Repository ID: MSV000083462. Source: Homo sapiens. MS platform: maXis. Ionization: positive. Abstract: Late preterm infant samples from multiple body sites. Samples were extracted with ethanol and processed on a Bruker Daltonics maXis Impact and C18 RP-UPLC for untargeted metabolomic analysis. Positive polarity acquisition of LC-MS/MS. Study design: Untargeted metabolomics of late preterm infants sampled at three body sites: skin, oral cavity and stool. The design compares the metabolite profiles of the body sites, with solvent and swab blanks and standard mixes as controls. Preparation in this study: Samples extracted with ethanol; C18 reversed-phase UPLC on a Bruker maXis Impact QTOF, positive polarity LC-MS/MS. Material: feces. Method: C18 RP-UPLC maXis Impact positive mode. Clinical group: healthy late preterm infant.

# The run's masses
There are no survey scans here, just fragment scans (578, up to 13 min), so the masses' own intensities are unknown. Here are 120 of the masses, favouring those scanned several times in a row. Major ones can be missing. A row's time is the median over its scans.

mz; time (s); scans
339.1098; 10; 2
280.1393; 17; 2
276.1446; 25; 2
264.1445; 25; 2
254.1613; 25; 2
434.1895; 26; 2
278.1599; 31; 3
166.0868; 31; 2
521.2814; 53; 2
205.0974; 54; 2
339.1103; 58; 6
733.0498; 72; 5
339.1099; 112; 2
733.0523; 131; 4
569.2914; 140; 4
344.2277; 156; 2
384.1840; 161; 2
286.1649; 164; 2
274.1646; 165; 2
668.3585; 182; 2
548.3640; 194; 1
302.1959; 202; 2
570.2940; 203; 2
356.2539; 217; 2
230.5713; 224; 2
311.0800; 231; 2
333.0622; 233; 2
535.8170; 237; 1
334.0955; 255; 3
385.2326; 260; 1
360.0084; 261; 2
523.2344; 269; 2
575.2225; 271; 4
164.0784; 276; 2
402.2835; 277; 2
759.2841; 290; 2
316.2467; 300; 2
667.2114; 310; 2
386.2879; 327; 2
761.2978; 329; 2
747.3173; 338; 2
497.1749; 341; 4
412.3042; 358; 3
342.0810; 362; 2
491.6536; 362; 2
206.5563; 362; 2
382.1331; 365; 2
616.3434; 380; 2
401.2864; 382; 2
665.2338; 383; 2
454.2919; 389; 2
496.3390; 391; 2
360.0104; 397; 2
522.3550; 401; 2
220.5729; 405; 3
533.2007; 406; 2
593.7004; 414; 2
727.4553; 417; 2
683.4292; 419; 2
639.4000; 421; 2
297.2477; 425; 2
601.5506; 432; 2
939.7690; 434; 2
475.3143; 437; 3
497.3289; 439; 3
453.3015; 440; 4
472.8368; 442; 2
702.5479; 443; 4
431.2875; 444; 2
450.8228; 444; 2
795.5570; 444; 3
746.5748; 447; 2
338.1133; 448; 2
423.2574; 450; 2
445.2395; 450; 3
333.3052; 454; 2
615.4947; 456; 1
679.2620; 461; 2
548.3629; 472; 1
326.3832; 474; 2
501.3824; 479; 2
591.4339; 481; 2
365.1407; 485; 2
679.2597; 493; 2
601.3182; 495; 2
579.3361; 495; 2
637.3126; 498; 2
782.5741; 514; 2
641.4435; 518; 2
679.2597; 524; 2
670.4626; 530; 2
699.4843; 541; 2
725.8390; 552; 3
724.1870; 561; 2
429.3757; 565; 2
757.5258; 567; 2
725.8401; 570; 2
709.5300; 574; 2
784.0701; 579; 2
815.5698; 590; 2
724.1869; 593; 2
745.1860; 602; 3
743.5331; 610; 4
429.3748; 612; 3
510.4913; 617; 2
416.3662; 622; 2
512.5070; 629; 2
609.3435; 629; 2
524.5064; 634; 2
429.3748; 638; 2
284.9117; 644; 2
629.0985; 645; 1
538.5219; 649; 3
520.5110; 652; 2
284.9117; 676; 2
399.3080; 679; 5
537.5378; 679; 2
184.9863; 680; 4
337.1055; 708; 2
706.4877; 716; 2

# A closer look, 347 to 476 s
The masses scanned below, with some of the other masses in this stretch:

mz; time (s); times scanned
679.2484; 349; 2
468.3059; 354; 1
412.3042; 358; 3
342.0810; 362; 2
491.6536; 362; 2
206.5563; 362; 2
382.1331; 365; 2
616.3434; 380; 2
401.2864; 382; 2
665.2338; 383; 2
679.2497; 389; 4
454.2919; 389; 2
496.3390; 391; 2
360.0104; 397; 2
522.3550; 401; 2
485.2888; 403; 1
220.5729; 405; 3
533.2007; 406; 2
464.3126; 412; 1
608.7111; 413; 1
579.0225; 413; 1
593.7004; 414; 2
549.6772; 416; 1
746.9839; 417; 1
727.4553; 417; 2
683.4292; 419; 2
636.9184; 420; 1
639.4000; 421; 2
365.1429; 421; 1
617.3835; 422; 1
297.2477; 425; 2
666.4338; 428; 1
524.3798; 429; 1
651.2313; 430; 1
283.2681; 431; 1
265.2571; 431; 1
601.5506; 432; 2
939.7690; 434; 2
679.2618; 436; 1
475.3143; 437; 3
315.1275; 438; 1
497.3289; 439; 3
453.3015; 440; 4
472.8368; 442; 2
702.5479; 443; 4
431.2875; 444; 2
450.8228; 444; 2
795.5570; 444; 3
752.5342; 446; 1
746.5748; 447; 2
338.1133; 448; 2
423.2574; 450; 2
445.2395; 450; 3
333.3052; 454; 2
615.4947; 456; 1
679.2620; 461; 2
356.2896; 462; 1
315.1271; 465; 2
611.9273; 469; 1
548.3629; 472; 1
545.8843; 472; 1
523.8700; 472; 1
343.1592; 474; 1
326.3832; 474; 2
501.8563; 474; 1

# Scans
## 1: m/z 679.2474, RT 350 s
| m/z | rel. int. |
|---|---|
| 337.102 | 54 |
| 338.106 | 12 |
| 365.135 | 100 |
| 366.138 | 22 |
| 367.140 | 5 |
Ranked ion formulas (unconfirmed): C29H43O18+ 0.13.

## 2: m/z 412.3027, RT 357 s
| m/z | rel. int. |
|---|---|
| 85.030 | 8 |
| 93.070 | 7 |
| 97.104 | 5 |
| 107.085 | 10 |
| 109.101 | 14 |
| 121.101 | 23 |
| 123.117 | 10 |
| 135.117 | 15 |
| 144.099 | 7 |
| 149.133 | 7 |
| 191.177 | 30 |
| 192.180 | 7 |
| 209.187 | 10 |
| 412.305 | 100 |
Composition C23H42NO5+; not identified further. This scan alone may not settle the call.
Peak formulas, by exact mass: 85.030 = C4H5O2+ | 93.070 = C7H9+ | 107.085 = C8H11+ | 109.101 = C8H13+ | 121.101 = C9H13+ | 123.117 = C9H15+ | 135.117 = C10H15+ | 149.133 = C11H17+ | 412.305 = C23H42NO5+ (precursor)

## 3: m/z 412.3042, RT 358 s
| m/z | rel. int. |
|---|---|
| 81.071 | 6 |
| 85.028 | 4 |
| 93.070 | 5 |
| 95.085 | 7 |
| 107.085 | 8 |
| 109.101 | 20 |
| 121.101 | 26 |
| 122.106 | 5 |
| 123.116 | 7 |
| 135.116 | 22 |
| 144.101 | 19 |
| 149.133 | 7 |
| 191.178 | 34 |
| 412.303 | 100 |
Tentatively the lipid CAR 16:2;O (C23H41NO5, [M+H]+).
Peak formulas, by exact mass: 81.071 = C6H9+ | 85.028 = C4H5O2+ | 93.070 = C7H9+ | 95.085 = C7H11+ | 107.085 = C8H11+ | 109.101 = C8H13+ | 121.101 = C9H13+ | 123.116 = C9H15+ | 135.116 = C10H15+ | 144.101 = C7H14NO2+ | 149.133 = C11H17+ | 191.178 = C14H23+ | 412.303 = C23H42NO5+ (precursor)

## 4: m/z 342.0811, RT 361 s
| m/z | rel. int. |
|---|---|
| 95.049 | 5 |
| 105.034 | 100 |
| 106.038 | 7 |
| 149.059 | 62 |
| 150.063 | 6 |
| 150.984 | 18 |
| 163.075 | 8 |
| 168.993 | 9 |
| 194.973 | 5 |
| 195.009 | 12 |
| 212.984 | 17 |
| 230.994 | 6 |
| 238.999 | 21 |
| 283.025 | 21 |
Likely calcium adduct ion: CaC17H19N2OCl+.

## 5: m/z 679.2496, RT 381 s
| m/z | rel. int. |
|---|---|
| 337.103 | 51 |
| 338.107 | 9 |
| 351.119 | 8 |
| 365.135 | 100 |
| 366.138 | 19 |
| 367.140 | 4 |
[2M+Na]+ of C19H20O5; best candidate, uncertain: 2-(2-benzoyloxyethoxy)ethyl 4-methylbenzoate, Cc1ccc(C(=O)OCCOCCOC(=O)c2ccccc2)cc1. Likely class: Benzene and substituted derivatives. This ion alone may not settle the call.

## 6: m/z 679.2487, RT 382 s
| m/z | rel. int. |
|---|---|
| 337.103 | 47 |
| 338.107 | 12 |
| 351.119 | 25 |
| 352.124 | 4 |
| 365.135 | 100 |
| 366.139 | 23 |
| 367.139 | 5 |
C38H40NaO10+; most likely C19H20O5 as [2M+Na]+. No structure assigned. This ion alone may not settle the call.

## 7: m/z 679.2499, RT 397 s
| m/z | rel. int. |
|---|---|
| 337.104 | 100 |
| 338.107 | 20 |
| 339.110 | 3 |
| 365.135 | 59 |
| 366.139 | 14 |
Ranked ion formulas (unconfirmed): C40H39O10+ 0.13.

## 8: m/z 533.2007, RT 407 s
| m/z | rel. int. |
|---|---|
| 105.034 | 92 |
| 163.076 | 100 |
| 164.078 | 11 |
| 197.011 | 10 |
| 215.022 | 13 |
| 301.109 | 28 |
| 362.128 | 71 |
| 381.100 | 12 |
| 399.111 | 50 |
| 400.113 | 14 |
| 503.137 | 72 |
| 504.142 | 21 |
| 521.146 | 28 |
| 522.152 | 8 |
Best ion formula, uncertain: C26H26FN8O4+. The call may need more than this one scan.
Structure candidates for C26H25FN8O4 [M+H]+, most likely first: C#CCN(Cc1cc2c(=O)[nH]c(C)nc2cc1C)c1ccc(C(=O)NC(CCc2nn[nH]n2)C(=O)O)c(F)c1 (57%) | other (43%)

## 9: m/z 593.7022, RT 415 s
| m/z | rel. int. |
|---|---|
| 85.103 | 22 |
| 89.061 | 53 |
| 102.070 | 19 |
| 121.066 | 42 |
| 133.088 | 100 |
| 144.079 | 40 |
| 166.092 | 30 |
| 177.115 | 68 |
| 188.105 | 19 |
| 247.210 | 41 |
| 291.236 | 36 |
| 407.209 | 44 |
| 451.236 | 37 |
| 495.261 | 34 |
Small ions: 89.061 C4H9O2+.

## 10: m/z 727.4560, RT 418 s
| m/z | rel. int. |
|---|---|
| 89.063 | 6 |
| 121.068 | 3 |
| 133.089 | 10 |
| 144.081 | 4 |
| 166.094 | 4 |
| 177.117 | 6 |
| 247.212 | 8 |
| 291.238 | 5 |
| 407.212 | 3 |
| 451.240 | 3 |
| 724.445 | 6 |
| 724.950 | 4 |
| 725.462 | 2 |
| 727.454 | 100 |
Best ion formula, uncertain: C37H68NaO12+. This ion alone may not settle the call.

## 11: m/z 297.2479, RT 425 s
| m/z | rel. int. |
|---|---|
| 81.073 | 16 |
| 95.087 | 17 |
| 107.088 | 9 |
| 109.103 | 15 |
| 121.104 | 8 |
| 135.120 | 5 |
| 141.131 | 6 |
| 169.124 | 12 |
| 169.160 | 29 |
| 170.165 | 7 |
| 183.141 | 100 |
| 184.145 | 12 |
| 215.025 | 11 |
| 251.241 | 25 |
Mass differences fit CH2O2 to 251.241. Small ions: 95.087 C7H11+.

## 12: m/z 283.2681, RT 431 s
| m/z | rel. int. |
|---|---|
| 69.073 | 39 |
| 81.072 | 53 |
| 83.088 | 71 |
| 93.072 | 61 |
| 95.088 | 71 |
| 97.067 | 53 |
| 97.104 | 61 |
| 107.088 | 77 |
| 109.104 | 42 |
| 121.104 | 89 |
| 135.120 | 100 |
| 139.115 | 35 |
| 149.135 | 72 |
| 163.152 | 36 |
Not annotated.

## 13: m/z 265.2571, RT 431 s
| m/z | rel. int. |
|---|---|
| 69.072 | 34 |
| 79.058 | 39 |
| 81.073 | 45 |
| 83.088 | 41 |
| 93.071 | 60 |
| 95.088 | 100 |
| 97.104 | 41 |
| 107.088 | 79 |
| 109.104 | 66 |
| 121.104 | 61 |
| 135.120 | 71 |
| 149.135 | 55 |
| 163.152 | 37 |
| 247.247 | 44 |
Mass differences fit H2O to 247.247.

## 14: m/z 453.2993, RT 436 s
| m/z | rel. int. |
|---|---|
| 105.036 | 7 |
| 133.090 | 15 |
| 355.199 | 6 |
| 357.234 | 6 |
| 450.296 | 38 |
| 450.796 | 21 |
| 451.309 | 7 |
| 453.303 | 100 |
Best ion formula, uncertain: C27H42NaO4+. This ion alone may not settle the call.

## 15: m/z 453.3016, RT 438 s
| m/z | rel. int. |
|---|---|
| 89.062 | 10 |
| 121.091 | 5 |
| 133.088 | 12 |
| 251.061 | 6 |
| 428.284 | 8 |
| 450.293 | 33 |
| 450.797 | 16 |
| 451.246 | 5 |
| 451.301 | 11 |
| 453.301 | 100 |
Best ion formula, uncertain: C27H42NaO4+. This ion alone may not settle the call.

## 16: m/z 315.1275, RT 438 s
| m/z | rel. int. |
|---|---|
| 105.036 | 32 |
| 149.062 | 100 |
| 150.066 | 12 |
Ranked ion formulas (unconfirmed): C16H19N4OS+ 0.42.

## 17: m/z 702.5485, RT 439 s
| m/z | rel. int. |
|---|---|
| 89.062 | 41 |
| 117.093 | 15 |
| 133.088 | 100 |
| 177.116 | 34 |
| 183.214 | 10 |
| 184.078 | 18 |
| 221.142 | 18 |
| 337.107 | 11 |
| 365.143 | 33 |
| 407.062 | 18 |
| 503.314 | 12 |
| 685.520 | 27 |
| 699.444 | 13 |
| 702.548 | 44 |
Mass differences fit NH3 to 685.520. Small ions: 117.093 C6H13O2+.

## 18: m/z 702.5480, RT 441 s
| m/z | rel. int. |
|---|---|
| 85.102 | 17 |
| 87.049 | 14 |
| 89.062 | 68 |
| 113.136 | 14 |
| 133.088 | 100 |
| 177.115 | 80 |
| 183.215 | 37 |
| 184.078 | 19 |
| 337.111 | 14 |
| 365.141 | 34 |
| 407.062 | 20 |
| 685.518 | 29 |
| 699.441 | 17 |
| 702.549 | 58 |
Small ions: 85.102 C6H13+.

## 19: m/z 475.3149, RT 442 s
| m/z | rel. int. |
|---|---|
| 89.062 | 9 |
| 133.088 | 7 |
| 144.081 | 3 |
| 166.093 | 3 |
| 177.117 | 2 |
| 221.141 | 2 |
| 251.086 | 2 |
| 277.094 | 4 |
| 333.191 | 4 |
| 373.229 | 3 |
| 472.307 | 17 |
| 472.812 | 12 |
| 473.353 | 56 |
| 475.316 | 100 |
Best ion formula, uncertain: C27H43N2O5+. The call may need more than this one scan.

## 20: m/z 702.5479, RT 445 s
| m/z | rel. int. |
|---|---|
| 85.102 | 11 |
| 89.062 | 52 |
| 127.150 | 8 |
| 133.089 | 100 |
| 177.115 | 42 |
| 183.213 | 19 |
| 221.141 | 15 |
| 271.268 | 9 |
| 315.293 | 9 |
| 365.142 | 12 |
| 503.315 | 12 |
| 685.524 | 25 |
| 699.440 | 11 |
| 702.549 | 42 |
Mass differences fit NH3 to 685.524. Small ions: 127.150 C9H19+, 85.102 C6H13+.

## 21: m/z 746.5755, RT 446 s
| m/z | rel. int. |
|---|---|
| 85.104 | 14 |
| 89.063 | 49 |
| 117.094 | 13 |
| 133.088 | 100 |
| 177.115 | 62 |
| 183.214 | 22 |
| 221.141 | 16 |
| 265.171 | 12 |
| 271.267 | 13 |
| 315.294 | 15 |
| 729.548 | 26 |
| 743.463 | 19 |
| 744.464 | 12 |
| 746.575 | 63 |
Best ion formula, uncertain: C41H81NO8P+. The call may need more than this one scan.
Peak formulas, by exact mass: 729.548 = C41H78O8P+ (loss of NH3) | 746.575 = C41H81NO8P+ (precursor)

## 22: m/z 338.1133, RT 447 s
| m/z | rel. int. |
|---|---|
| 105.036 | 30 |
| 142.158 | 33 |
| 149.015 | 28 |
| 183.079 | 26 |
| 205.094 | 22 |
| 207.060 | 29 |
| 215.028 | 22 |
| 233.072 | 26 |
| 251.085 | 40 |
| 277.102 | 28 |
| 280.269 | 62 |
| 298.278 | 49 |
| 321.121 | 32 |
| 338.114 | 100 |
No confident match or formula.

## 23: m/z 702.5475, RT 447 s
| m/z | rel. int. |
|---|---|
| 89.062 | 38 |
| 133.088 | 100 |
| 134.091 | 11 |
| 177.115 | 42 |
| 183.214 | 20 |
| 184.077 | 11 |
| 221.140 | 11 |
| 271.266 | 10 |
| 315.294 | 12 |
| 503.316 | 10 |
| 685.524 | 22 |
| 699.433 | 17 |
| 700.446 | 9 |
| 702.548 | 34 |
Mass differences fit NH3 to 685.524.

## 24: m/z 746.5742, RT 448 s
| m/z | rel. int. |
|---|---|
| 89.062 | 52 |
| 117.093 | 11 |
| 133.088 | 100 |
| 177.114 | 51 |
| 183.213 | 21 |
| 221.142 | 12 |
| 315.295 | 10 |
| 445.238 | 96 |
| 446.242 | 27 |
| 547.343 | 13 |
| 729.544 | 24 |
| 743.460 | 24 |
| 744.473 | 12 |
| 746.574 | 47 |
Best ion formula, uncertain: C41H81NO8P+. The call may need more than this one scan.
Peak formulas, by exact mass: 183.213 = C13H27+ | 547.343 = C28H52O8P+ (loss of C13H29N) | 729.544 = C41H78O8P+ (loss of NH3) | 746.574 = C41H81NO8P+ (precursor)

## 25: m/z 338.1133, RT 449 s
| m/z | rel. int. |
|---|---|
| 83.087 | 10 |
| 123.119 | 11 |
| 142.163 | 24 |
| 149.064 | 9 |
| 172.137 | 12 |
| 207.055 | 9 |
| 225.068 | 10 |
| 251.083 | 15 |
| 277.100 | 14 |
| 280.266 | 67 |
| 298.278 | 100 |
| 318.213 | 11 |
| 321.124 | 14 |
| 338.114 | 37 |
Small ions: 123.119 C9H15+, 83.087 C6H11+.

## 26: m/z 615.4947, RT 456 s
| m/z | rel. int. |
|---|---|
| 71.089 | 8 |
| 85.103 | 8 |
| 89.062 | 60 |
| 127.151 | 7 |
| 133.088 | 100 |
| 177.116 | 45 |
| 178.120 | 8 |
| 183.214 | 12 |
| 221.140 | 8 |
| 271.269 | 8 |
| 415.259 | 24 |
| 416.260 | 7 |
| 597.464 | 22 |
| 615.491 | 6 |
Best ion formula, uncertain: C37H68NaO5+. The call may need more than this one scan. Much of the strong signal is not assigned to this ion.

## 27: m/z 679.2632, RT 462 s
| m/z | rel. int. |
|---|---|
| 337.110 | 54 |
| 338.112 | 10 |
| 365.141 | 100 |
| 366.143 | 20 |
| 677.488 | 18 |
Ranked ion formulas (unconfirmed): C33H43O15+ 0.13.

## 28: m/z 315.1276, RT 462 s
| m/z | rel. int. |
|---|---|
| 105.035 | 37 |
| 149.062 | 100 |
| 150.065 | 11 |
Ranked ion formulas (unconfirmed): C16H19N4OS+ 0.45.

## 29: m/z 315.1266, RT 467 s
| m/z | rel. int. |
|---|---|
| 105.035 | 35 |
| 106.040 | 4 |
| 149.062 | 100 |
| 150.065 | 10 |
Best ion formula, uncertain: C18H19O5+. Much of the strong signal is not assigned to this ion.

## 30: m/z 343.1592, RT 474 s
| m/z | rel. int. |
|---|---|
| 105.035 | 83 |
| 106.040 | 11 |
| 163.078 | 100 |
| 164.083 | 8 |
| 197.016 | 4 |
Ranked ion formulas (unconfirmed): C18H23N4OS+ 0.30.

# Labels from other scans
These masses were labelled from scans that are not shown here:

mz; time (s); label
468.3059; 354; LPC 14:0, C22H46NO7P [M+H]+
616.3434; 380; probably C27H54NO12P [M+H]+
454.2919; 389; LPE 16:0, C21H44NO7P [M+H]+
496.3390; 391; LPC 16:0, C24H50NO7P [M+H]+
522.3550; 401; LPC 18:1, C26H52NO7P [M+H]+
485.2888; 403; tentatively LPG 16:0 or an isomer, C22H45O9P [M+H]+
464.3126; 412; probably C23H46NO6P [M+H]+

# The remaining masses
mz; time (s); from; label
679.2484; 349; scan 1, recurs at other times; unassigned (perhaps background, or a peak's tail)
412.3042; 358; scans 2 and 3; tentatively CAR 16:2;O, C23H41NO5 [M+H]+
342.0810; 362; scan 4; probably a calcium adduct ion
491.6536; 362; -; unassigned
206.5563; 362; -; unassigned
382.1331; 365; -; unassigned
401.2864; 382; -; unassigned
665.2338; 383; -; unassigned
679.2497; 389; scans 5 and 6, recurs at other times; tentatively 2-(2-benzoyloxyethoxy)ethyl 4-methylbenzoate, C19H20O5 [2M+Na]+, usually a lab contaminant (perhaps background, or a peak's tail)
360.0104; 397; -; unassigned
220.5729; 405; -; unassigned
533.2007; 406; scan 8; tentatively C26H26FN8O4+
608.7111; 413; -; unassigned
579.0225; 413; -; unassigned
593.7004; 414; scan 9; unassigned
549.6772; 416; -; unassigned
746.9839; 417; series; likely a PEG-type polymer or detergent, one of a series 44.026 Da apart in neutral mass
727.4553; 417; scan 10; tentatively C37H68NaO12+, in a PEG-type series, so probably a contaminant
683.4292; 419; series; likely a PEG-type polymer or detergent, one of a series 44.026 Da apart in neutral mass
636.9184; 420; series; likely a PEG-type polymer or detergent, one of a series 44.026 Da apart in neutral mass
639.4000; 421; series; likely a PEG-type polymer or detergent, one of a series 44.026 Da apart in neutral mass
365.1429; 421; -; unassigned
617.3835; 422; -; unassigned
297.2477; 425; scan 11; unassigned
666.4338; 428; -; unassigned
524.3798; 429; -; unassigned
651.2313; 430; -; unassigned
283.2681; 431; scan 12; unassigned
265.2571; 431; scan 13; unassigned
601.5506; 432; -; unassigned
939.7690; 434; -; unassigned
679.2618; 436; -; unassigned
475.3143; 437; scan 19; tentatively C27H43N2O5+
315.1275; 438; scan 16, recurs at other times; unassigned (perhaps background, or a peak's tail)
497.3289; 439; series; likely a PEG-type polymer or detergent, one of a series 44.026 Da apart in neutral mass
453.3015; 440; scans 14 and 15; tentatively C27H42NaO4+, in a PEG-type series, so probably a contaminant
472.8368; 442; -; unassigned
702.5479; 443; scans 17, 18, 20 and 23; unassigned
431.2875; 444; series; likely a PEG-type polymer or detergent, one of a series 44.026 Da apart in neutral mass
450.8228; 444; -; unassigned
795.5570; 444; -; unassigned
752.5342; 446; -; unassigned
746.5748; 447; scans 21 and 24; tentatively C41H81NO8P+
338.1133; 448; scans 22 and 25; unassigned
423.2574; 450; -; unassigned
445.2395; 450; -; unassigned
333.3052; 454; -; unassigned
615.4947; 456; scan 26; tentatively C37H68NaO5+ (the spectrum may be mixed)
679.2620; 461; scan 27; unassigned
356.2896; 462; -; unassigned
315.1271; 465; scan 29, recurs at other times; tentatively C18H19O5+ (the spectrum may be mixed) (perhaps background, or a peak's tail)
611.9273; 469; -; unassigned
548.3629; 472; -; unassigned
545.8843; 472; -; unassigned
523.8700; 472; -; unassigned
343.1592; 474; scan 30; unassigned
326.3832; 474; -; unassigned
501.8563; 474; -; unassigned